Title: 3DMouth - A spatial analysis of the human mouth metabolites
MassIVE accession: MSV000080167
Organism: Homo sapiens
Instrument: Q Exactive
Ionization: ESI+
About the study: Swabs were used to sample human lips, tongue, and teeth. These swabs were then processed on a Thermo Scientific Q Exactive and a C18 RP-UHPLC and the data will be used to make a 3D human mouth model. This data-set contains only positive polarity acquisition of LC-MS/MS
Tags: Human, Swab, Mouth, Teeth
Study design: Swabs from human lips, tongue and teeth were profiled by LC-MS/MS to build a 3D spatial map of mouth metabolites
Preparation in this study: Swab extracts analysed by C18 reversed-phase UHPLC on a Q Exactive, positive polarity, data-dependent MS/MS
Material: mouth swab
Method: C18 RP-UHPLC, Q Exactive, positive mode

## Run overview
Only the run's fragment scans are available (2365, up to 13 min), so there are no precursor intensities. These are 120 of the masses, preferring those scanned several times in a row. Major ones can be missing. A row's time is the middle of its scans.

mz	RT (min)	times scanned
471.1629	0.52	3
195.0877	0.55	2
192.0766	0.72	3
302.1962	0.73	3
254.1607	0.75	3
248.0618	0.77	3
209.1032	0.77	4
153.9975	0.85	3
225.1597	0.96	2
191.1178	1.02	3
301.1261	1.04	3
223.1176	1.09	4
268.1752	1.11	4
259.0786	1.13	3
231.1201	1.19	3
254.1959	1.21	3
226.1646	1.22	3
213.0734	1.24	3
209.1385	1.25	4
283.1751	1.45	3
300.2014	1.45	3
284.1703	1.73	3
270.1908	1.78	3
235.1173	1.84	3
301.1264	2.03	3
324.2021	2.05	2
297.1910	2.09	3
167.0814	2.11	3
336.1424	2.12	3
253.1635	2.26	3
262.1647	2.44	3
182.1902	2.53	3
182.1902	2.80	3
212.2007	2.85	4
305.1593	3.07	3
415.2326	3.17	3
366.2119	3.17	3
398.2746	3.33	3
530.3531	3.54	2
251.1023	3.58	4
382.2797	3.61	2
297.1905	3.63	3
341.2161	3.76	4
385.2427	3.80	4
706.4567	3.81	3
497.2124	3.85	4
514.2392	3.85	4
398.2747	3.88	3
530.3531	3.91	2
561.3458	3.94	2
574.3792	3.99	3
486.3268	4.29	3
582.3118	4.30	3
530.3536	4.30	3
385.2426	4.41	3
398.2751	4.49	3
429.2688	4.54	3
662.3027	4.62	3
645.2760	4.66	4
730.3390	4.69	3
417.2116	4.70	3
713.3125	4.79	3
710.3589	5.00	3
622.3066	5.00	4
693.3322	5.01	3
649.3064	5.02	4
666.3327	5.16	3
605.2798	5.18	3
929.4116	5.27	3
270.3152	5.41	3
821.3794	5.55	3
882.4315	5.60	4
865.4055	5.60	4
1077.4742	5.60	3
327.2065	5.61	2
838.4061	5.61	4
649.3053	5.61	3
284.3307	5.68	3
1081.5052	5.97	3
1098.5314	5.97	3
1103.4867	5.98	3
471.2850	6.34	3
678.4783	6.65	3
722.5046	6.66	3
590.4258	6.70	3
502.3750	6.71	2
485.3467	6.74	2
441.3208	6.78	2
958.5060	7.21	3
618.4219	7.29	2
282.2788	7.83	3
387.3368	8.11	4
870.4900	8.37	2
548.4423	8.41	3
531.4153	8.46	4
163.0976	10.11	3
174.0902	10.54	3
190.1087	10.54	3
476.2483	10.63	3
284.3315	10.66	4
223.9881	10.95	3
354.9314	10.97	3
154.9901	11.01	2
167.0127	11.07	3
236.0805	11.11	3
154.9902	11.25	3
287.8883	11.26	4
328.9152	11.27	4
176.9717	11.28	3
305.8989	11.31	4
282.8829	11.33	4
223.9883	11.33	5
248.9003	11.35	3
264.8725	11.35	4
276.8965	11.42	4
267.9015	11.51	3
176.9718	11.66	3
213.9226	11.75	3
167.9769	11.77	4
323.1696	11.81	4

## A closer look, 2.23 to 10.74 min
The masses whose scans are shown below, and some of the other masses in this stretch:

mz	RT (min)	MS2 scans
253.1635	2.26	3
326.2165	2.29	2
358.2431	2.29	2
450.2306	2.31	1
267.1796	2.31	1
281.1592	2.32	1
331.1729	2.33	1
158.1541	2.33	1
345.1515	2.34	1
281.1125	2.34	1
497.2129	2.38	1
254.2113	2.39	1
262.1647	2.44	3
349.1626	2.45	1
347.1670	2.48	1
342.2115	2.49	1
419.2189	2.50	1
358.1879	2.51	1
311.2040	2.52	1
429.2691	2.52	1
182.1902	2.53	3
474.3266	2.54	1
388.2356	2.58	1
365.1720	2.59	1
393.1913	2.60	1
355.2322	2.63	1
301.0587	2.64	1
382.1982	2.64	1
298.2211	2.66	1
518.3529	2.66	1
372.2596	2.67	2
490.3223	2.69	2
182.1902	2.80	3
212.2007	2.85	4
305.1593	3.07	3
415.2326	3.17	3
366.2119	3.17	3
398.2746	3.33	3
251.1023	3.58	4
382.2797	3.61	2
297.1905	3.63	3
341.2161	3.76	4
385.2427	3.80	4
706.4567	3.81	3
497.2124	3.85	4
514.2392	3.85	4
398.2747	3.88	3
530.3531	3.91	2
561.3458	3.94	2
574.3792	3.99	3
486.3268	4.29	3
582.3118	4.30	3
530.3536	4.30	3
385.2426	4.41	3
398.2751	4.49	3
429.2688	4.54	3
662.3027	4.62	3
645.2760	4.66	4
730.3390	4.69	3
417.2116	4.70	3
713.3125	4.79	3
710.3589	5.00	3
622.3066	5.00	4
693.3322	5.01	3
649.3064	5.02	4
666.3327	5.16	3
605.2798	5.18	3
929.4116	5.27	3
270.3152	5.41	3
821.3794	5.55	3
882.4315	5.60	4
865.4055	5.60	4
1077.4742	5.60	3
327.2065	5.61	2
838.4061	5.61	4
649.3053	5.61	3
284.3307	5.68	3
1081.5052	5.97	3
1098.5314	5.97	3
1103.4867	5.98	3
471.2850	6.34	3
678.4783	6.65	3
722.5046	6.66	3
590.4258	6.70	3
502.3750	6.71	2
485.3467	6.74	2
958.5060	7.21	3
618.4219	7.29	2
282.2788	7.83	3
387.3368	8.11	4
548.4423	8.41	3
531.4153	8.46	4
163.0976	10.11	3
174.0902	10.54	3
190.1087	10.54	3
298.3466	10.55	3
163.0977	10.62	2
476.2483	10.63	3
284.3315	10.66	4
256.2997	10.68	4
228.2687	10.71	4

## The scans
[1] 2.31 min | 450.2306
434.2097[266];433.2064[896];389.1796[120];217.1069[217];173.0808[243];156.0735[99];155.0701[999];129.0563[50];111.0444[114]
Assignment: [M+NH4]+ of C20H32O10, probably 1,4,7,14,17,20-hexaoxacyclohexacosane-8,13,21,26-tetrone, O=C1CCCCC(=O)OCCOCCOC(=O)CCCCC(=O)OCCOCCO1. Likely class: Carboxylic acids and derivatives.
Assigned peaks: 111.0444: C6H7O2+; 129.0563: C6H9O3+; 173.0808: C8H13O4+; 217.1069: C10H17O5+; 389.1796: C18H29O9+ (loss of C2H7NO); 433.2064: C20H33O10+ (loss of NH3)
Structure candidates for C20H32O10 [M+NH4]+, most likely first: 1,4,7,14,17,20-hexaoxacyclohexacosane-8,13,21,26-tetrone, O=C1CCCCC(=O)OCCOCCOC(=O)CCCCC(=O)OCCOCCO1 0.74; other 0.26

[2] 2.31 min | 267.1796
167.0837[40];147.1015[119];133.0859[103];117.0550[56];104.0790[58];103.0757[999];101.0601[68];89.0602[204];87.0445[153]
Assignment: [M+H]+ of C12H26O6; best candidate, uncertain: 2,5,8,11,14,17-Hexaoxaoctadecane, COCCOCCOCCOCCOCCOC. Likely class: Organooxygen compounds.
Assigned peaks: 87.0445: C4H7O2+; 89.0602: C4H9O2+ (loss of C8H18O4); 101.0601: C5H9O2+; 103.0757: C5H11O2+ (loss of C7H16O4); 117.0550: C5H9O3+; 147.1015: C7H15O3+ (loss of C5H12O3)
Structure candidates for C12H26O6 [M+H]+, most likely first: 2,5,8,11,14,17-Hexaoxaoctadecane, COCCOCCOCCOCCOCCOC 0.69; other 0.31

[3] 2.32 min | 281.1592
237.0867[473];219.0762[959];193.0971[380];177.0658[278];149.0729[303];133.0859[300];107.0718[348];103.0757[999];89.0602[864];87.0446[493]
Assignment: Ion C12H25O7+, likely [M+H]+ of C12H24O7; structure open.
Assigned peaks: 87.0446: C4H7O2+ (loss of C8H18O5); 89.0602: C4H9O2+ (loss of C8H16O5); 103.0757: C5H11O2+ (loss of C7H14O5); 107.0718: C4H11O3+ (loss of C8H14O4)

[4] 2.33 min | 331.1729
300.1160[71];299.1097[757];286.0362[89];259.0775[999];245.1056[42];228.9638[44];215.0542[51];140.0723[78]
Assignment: Ion C14H28NaO7+, likely [M+Na]+ of C14H28O7; structure open. Another ion of the same compound would help confirm this.
Assigned peaks: 215.0542: C7H12NaO6+ (loss of C7H16O); 259.0775: C9H16NaO7+ (loss of C5H12)

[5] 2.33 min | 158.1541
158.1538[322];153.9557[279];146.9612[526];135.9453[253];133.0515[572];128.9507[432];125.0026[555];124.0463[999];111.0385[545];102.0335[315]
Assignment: Ion C9H20NO+, likely [M+H]+ of C9H19NO; structure open. Much of the strong signal is not assigned to this ion.

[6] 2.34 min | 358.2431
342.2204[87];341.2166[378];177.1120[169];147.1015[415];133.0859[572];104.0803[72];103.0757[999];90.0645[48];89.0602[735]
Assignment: [M+NH4]+ of C15H32O8, probably COCCOCCOCCOCCOCCOCCOCCO. Likely class: Organooxygen compounds.
Assigned peaks: 89.0602: C4H9O2+; 103.0757: C5H11O2+; 147.1015: C7H15O3+; 177.1120: C8H17O4+; 341.2166: C15H33O8+ (loss of NH3)
Structure candidates for C15H32O8 [M+NH4]+, most likely first: COCCOCCOCCOCCOCCOCCOCCO 0.76; other 0.24

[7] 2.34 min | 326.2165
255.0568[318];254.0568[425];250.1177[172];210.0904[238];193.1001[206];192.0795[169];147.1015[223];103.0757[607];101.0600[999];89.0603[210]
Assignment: Comes out with scan 4, and together they fit one molecule, C14H28O7, as [M+Na]+ there and [M+NH4]+ here. The ion is then C14H32NO7+.
Assigned peaks: 89.0603: C4H9O2+; 101.0600: C5H9O2+; 103.0757: C5H11O2+; 147.1015: C7H15O3+ (loss of C7H17NO4)

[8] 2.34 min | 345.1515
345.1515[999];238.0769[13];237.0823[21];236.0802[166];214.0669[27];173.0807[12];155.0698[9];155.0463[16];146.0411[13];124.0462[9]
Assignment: Composition C14H26NaO8+; not identified further. Another ion of the same compound would help confirm this.

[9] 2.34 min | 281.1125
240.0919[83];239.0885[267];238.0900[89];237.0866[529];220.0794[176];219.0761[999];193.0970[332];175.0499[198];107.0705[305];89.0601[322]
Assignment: Tentative composition C13H17N2O5+. Another ion of the same compound would help confirm this.
Assigned peaks: 89.0601: C4H9O2+ (loss of C9H8N2O3); 107.0705: C4H11O3+ (loss of C9H6N2O2); 175.0499: C9H7N2O2+ (loss of C4H10O3); 193.0970: C10H13N2O2+ (loss of C3H4O3); 219.0761: C11H11N2O3+ (loss of C2H6O2); 237.0866: C11H13N2O4+ (loss of C2H4O)

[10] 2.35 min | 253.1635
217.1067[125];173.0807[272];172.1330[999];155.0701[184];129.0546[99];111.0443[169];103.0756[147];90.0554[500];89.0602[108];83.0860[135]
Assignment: Composition C11H25O6+; not identified further. This scan alone may not settle the call. Much of the strong signal is not assigned to this ion.

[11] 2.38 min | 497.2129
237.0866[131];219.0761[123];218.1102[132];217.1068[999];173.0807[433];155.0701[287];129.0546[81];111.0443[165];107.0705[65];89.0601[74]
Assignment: Likely magnesium adduct ion: MgC17H37N4O9S+. This scan alone may not settle the call.

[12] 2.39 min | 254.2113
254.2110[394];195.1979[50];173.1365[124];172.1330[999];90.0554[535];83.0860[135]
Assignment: Tentative composition C15H28NO2+.
Assigned peaks: 83.0860: C6H11+ (loss of C9H17NO2); 90.0554: C3H8NO2+ (loss of C12H20); 172.1330: C9H18NO2+ (loss of C6H10); 254.2110: C15H28NO2+ (precursor)

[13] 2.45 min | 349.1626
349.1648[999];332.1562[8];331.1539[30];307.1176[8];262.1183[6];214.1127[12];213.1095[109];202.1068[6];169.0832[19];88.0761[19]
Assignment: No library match. Ranked ion formulas (unconfirmed): C14H25N2O8+, score 0.28. Losses from the precursor: H2O to 331.1539. By mass alone: 88.0761 C4H10NO+.

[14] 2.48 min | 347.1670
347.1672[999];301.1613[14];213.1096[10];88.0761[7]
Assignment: Ion C14H28NaO8+, likely [M+Na]+ of C14H28O8; structure open. Another ion of the same compound would help confirm this.
Assigned peaks: 213.1096: C9H18NaO4+ (loss of C5H10O4); 301.1613: C13H26NaO6+ (loss of CH2O2); 347.1672: C14H28NaO8+ (precursor)

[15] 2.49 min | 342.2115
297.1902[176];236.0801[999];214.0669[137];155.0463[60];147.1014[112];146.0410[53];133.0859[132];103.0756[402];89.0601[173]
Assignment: Comes out with scan 14, and together they fit one molecule, C14H28O8, as [M+Na]+ there and [M+NH4]+ here. The ion is then C14H32NO8+.
Assigned peaks: 89.0601: C4H9O2+; 103.0756: C5H11O2+; 147.1014: C7H15O3+ (loss of C7H17NO5); 297.1902: C13H29O7+ (loss of CH3NO)
Structure candidates for C14H28O8 [M+NH4]+, most likely first: COCCOCCOCCOCCOCCOCCOC=O 0.24; other 0.76

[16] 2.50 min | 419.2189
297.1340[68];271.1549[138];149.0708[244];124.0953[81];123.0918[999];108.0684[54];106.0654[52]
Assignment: Tentatively Cc1ccc(NC(=O)NC(C)c2ccccn2)cc1NC(=O)NC(C)c1ccccn1 or a related isomer (C23H26N6O2, [M+H]+). Likely class: Benzene and substituted derivatives.
Assigned peaks: 106.0654: C7H8N+; 123.0918: C7H11N2+; 149.0708: C8H9N2O+; 271.1549: C15H19N4O+ (loss of C8H8N2O); 297.1340: C16H17N4O2+ (loss of C7H10N2)

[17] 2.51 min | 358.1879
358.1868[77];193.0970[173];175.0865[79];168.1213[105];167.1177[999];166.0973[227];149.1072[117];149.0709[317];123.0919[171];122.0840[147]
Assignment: Ion C18H24N5O3+, likely [M+H]+ of C18H23N5O3; structure open.
Assigned peaks: 123.0919: C7H11N2+; 149.0709: C8H9N2O+; 149.1072: C9H13N2+; 166.0973: C8H12N3O+ (loss of C10H12N2O2); 167.1177: C9H15N2O+ (loss of C9H9N3O2); 175.0865: C10H11N2O+ (loss of C8H13N3O2); 193.0970: C10H13N2O2+ (loss of C8H11N3O); 358.1868: C18H24N5O3+ (precursor)

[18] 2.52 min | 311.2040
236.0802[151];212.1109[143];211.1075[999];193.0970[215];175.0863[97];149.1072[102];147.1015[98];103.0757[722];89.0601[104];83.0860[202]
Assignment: Tentative composition C14H31O7+. Another ion of the same compound would help confirm this. Much of the strong signal is not assigned to this ion.

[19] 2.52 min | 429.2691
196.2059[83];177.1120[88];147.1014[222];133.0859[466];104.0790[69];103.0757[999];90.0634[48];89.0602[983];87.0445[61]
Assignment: [M+H]+ of C19H40O10, probably nonaethylene glycol monomethyl ether, COCCOCCOCCOCCOCCOCCOCCOCCOCCO. Likely class: Organooxygen compounds.
Assigned peaks: 87.0445: C4H7O2+; 89.0602: C4H9O2+; 103.0757: C5H11O2+; 147.1014: C7H15O3+; 177.1120: C8H17O4+
Structure candidates for C19H40O10 [M+H]+, most likely first: nonaethylene glycol monomethyl ether, COCCOCCOCCOCCOCCOCCOCCOCCOCCO 0.76; other 0.24

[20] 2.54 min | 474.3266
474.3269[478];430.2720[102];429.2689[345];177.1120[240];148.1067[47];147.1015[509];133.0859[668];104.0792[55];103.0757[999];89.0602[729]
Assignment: Ion C21H48NO10+, likely [M+NH4]+ of C21H44O10; structure open. Likely class: Organooxygen compounds. This scan alone may not settle the call.
Assigned peaks: 89.0602: C4H9O2+; 103.0757: C5H11O2+; 147.1015: C7H15O3+; 177.1120: C8H17O4+; 429.2689: C19H41O10+ (loss of C2H7N); 474.3269: C21H48NO10+ (precursor)

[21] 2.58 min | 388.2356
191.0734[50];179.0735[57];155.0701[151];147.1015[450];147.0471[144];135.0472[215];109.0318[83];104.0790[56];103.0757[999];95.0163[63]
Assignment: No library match. No confident formula.

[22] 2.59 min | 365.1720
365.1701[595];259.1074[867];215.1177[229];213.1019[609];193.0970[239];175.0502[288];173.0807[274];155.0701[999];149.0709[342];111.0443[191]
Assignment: Ion C18H25N2O6+, likely [M+H]+ of C18H24N2O6; structure open.
Assigned peaks: 111.0443: C6H7O2+; 149.0709: C8H9N2O+; 173.0807: C8H13O4+ (loss of C10H12N2O2); 175.0502: C9H7N2O2+ (loss of C9H18O4); 193.0970: C10H13N2O2+ (loss of C8H12O4); 213.1019: C13H13N2O+ (loss of C5H12O5); 215.1177: C13H15N2O+ (loss of C5H10O5); 259.1074: C14H15N2O3+ (loss of C4H10O3); 365.1701: C18H25N2O6+ (precursor)

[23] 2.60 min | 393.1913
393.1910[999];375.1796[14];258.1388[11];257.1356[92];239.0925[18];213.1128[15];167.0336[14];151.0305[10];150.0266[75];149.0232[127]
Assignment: Tentative composition C16H34KO8+. Another ion of the same compound would help confirm this.

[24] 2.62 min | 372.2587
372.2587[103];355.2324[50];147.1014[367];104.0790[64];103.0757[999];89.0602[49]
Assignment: [M+NH4]+ of C16H34O8, probably COCCOCCOCCOCCOCCOCCOCCOC. Likely class: Organooxygen compounds.
Assigned peaks: 89.0602: C4H9O2+; 103.0757: C5H11O2+; 147.1014: C7H15O3+; 355.2324: C16H35O8+ (loss of NH3); 372.2587: C16H38NO8+ (precursor)
Structure candidates for C16H34O8 [M+NH4]+, most likely first: COCCOCCOCCOCCOCCOCCOCCOC 0.80; other 0.20

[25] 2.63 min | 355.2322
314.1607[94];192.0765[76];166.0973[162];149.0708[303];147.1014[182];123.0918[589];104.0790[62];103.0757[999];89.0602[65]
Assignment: Appears at about the same time as scan 24, and together they fit one molecule, C16H34O8, as [M+NH4]+ there and [M+H]+ here. [M+H]+ of C16H34O8; best candidate, uncertain: COCCOCCOCCOCCOCCOCCOCCOC.
Assigned peaks: 89.0602: C4H9O2+; 103.0757: C5H11O2+; 147.1014: C7H15O3+
Structure candidates for C16H34O8 [M+H]+, most likely first: COCCOCCOCCOCCOCCOCCOCCOC 0.67; other 0.33

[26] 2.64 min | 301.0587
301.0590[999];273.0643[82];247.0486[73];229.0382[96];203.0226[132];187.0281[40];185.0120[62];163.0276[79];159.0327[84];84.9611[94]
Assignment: Reads as metal adduct ion.

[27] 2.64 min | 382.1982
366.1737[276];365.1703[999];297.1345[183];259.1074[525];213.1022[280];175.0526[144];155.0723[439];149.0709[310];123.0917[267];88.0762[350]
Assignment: Comes out with scan 22, and the two masses fit one molecule, C18H24N2O6, as [M+H]+ there and [M+NH4]+ here. Without that clue: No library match. Ranked ion formulas (unconfirmed): C18H28N3O6+, score 0.74; C16H29N3NaO6+, score 0.14. If C18H28N3O6+: fragments: 365.1703 C18H25N2O6+, 297.1345 C15H21O6+, 175.0526 C9H7N2O2+, 149.0709 C8H9N2O+, 123.0917 C7H11N2+, 88.0762 C4H10NO+. Losses from the precursor: NH3 to 365.1703.

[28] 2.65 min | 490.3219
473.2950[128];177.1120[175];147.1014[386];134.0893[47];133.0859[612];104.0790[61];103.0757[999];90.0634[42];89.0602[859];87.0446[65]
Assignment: [M+NH4]+ of C21H44O11, probably COCCOCCOCCOCCOCCOCCOCCOCCOCCOCCO. Likely class: Organooxygen compounds.
Assigned peaks: 87.0446: C4H7O2+; 89.0602: C4H9O2+; 103.0757: C5H11O2+; 147.1014: C7H15O3+; 177.1120: C8H17O4+; 473.2950: C21H45O11+ (loss of NH3)
Structure candidates for C21H44O11 [M+NH4]+, most likely first: COCCOCCOCCOCCOCCOCCOCCOCCOCCOCCO 0.75; other 0.25

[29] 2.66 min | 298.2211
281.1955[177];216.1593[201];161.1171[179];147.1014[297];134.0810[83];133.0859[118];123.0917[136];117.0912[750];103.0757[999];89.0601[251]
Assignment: Tentative composition C13H32NO6+.
Assigned peaks: 89.0601: C4H9O2+; 103.0757: C5H11O2+; 117.0912: C6H13O2+; 147.1014: C7H15O3+; 161.1171: C8H17O3+; 216.1593: C11H22NO3+; 281.1955: C13H29O6+ (loss of NH3)

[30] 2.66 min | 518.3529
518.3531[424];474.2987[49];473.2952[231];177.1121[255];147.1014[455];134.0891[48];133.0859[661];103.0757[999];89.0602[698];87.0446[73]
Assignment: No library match. No confident formula. Losses from the precursor: C2H7N to 473.2952. By mass alone: 89.0602 C4H9O2+, 87.0446 C4H7O2+. Possible markers: 89.0602 (polyethylene glycol unit).

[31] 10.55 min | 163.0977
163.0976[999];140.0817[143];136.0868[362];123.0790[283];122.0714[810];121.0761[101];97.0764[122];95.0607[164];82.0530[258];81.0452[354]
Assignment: Composition C8H11N4+; not identified further.
Assigned peaks: 81.0452: C4H5N2+ (loss of C4H6N2); 95.0607: C5H7N2+ (loss of C3H4N2); 97.0764: C5H9N2+ (loss of C3H2N2); 121.0761: C7H9N2+ (loss of CH2N2); 122.0714: C6H8N3+ (loss of C2H3N); 136.0868: C7H10N3+ (loss of HCN); 163.0976: C8H11N4+ (precursor)

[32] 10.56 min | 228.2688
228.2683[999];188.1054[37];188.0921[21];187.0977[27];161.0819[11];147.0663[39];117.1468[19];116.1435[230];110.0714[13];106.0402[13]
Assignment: Composition C15H34N+; not identified further. Likely class: Organonitrogen compounds.
Assigned peaks: 116.1435: C7H18N+ (loss of C8H16); 228.2683: C15H34N+ (precursor)

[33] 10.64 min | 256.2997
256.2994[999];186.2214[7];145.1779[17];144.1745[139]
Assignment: Composition C17H38N+; not identified further. Likely class: Organonitrogen compounds.
Assigned peaks: 144.1745: C9H22N+ (loss of C8H16); 186.2214: C12H28N+ (loss of C5H10); 256.2994: C17H38N+ (precursor)

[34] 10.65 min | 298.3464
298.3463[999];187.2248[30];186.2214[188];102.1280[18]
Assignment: Composition C20H44N+; not identified further. Likely class: Organonitrogen compounds.
Assigned peaks: 102.1280: C6H16N+ (loss of C14H28); 186.2214: C12H28N+ (loss of C8H16); 298.3463: C20H44N+ (precursor)

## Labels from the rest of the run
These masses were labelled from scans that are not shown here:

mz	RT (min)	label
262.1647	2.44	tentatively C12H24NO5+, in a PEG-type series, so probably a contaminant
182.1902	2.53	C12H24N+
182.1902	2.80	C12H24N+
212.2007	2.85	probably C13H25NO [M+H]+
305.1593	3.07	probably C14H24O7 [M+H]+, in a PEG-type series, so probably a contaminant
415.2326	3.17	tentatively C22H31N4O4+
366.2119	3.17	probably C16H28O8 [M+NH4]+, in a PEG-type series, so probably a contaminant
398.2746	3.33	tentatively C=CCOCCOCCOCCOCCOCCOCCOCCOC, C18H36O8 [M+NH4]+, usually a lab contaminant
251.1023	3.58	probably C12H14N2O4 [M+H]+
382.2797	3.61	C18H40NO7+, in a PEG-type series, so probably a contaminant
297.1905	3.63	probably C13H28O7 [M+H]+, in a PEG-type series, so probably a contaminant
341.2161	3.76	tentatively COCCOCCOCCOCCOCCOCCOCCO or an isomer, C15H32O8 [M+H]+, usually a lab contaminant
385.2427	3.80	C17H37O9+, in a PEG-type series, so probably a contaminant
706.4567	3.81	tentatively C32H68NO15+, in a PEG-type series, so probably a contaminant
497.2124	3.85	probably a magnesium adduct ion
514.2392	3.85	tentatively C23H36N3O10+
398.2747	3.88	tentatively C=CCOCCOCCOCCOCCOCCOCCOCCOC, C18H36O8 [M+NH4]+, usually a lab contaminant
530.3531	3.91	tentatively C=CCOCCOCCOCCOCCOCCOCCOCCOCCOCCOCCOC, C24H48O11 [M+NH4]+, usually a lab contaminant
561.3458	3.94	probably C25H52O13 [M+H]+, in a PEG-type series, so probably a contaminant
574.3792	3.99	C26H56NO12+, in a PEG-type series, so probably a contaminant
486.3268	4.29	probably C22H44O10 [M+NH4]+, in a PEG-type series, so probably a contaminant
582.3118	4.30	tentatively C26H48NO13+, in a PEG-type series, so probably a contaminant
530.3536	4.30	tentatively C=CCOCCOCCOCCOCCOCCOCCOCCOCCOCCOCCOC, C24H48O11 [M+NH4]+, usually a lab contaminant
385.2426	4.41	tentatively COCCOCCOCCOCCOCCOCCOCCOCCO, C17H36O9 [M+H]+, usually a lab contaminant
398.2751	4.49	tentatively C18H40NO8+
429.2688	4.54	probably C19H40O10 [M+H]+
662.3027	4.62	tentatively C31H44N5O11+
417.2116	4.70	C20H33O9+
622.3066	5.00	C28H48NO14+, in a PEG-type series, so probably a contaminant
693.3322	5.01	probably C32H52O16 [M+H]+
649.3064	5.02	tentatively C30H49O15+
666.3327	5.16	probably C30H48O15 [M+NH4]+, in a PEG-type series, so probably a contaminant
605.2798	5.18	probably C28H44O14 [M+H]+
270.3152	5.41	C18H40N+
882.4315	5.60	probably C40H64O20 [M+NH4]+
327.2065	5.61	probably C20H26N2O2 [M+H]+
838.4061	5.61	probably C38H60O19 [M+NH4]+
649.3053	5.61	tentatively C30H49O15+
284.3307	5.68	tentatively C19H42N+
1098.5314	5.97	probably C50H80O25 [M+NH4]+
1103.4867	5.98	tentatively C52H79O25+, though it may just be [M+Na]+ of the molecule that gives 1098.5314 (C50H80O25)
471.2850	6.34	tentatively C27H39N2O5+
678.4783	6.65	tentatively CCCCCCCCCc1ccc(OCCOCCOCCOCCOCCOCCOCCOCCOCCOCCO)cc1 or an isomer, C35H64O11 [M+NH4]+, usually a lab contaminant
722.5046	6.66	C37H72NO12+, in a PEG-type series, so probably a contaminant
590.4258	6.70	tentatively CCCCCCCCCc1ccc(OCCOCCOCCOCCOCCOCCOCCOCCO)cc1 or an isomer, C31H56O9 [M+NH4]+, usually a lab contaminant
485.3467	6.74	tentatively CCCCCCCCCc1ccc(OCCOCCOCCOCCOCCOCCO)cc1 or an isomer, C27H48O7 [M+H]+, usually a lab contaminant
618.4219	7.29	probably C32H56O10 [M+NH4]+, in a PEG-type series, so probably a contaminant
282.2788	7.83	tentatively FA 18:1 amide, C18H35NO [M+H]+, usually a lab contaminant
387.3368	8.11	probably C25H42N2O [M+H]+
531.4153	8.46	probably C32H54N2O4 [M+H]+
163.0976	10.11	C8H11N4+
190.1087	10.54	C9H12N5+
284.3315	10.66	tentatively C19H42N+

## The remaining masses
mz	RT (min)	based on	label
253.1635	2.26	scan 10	probably C11H25O6+ (the spectrum may be mixed), in a PEG-type series, so probably a contaminant
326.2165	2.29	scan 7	probably C14H28O7 [M+NH4]+
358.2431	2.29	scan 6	likely COCCOCCOCCOCCOCCOCCOCCO, C15H32O8 [M+NH4]+, usually a lab contaminant
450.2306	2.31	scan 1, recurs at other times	likely 1,4,7,14,17,20-hexaoxacyclohexacosane-8,13,21,26-tetrone, C20H32O10 [M+NH4]+, usually a lab contaminant (perhaps background, or a peak's tail)
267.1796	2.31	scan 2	tentatively 2,5,8,11,14,17-Hexaoxaoctadecane, C12H26O6 [M+H]+, usually a lab contaminant
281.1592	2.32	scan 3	probably C12H24O7 [M+H]+
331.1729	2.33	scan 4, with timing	probably [M+Na]+ of the molecule that gives 326.2165 (C14H28O7)
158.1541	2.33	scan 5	probably C9H19NO [M+H]+ (the spectrum may be mixed)
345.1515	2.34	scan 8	probably C14H26NaO8+
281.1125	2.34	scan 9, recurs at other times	tentatively C13H17N2O5+ (perhaps background, or a peak's tail)
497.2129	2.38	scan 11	probably a magnesium adduct ion
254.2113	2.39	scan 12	tentatively C15H28NO2+
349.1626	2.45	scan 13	unlabelled
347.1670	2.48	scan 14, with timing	probably [M+Na]+ of the molecule that gives 342.2115 (C14H28O8), in a PEG-type series, so probably a contaminant
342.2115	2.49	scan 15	probably C14H28O8 [M+NH4]+, in a PEG-type series, so probably a contaminant
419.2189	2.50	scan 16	tentatively Cc1ccc(NC(=O)NC(C)c2ccccn2)cc1NC(=O)NC(C)c1ccccn1 or an isomer, C23H26N6O2 [M+H]+
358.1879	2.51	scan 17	probably C18H23N5O3 [M+H]+
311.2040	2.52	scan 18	tentatively C14H31O7+ (the spectrum may be mixed)
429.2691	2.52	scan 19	likely nonaethylene glycol monomethyl ether, C19H40O10 [M+H]+, usually a lab contaminant
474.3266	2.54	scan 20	probably C21H44O10 [M+NH4]+, in a PEG-type series, so probably a contaminant
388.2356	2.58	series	likely an ethoxylated polymer, one of a series with steps of C2H4O
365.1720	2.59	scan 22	probably C18H24N2O6 [M+H]+
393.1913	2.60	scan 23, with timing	probably [M+K]+ of the molecule that gives 372.2596 (likely COCCOCCOCCOCCOCCOCCOCCOC), usually a lab contaminant
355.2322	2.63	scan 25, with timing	probably [M+H]+ of the molecule that gives 372.2596 (likely COCCOCCOCCOCCOCCOCCOCCOC), usually a lab contaminant
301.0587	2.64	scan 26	probably a metal adduct ion
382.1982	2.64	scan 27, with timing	probably [M+NH4]+ of the molecule that gives 365.1720 (C18H24N2O6)
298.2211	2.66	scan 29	tentatively C13H32NO6+
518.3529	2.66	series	likely an ethoxylated polymer, one of a series with steps of C2H4O
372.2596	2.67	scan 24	likely COCCOCCOCCOCCOCCOCCOCCOC, C16H34O8 [M+NH4]+, usually a lab contaminant
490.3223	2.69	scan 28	likely COCCOCCOCCOCCOCCOCCOCCOCCOCCOCCO, C21H44O11 [M+NH4]+, usually a lab contaminant
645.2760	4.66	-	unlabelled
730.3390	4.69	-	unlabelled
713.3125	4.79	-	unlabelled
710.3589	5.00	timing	probably [M+NH4]+ of the molecule that gives 693.3322 (C32H52O16)
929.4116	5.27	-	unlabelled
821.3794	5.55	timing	probably [M+H]+ of the molecule that gives 838.4061 (C38H60O19)
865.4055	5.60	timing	probably [M+H]+ of the molecule that gives 882.4315 (C40H64O20)
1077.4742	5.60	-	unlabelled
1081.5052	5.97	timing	probably [M+H]+ of the molecule that gives 1098.5314 (C50H80O25)
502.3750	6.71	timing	probably [M+NH4]+ of the molecule that gives 485.3467 (tentatively CCCCCCCCCc1ccc(OCCOCCOCCOCCOCCOCCO)cc1 or an isomer), usually a lab contaminant
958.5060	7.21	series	likely an ethoxylated polymer, one of a series with steps of C2H4O
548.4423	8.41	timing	probably [M+NH4]+ of the molecule that gives 531.4153 (C32H54N2O4)
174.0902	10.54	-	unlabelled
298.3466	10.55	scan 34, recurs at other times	C20H44N+ (perhaps background, or a peak's tail)
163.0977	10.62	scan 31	C8H11N4+
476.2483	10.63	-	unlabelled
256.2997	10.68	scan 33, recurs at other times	C17H38N+ (perhaps background, or a peak's tail)
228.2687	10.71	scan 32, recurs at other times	C15H34N+ (perhaps background, or a peak's tail)

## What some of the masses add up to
- At 2.29 min, 2 masses probably come from one molecule, C14H28O7: 326.2165 [M+NH4]+ and 331.1729 [M+Na]+.
- At 2.49 min, 2 masses probably come from one molecule, C14H28O8, in a PEG-type series, so probably a contaminant: 342.2115 [M+NH4]+ and 347.1670 [M+Na]+.
- At 2.59 min, 2 masses probably come from one molecule, C18H24N2O6: 365.1720 [M+H]+ and 382.1982 [M+NH4]+.
- At 2.67 min, 3 masses probably come from one molecule, likely COCCOCCOCCOCCOCCOCCOCCOC (C16H34O8), usually a lab contaminant: 372.2596 [M+NH4]+, 355.2322 [M+H]+ and 393.1913 [M+K]+.
- At 5.01 min, 2 masses probably come from one molecule, C32H52O16: 693.3322 [M+H]+ and 710.3589 [M+NH4]+.
- At 5.60 min, 2 masses probably come from one molecule, C40H64O20: 882.4315 [M+NH4]+ and 865.4055 [M+H]+.
- At 5.61 min, 2 masses probably come from one molecule, C38H60O19: 838.4061 [M+NH4]+ and 821.3794 [M+H]+.
- At 5.97 min, 2 masses probably come from one molecule, C50H80O25: 1098.5314 [M+NH4]+ and 1081.5052 [M+H]+.
- At 6.74 min, 2 masses probably come from one molecule, tentatively CCCCCCCCCc1ccc(OCCOCCOCCOCCOCCOCCO)cc1 or an isomer (C27H48O7), usually a lab contaminant: 485.3467 [M+H]+ and 502.3750 [M+NH4]+.
- At 8.46 min, 2 masses probably come from one molecule, C32H54N2O4: 531.4153 [M+H]+ and 548.4423 [M+NH4]+.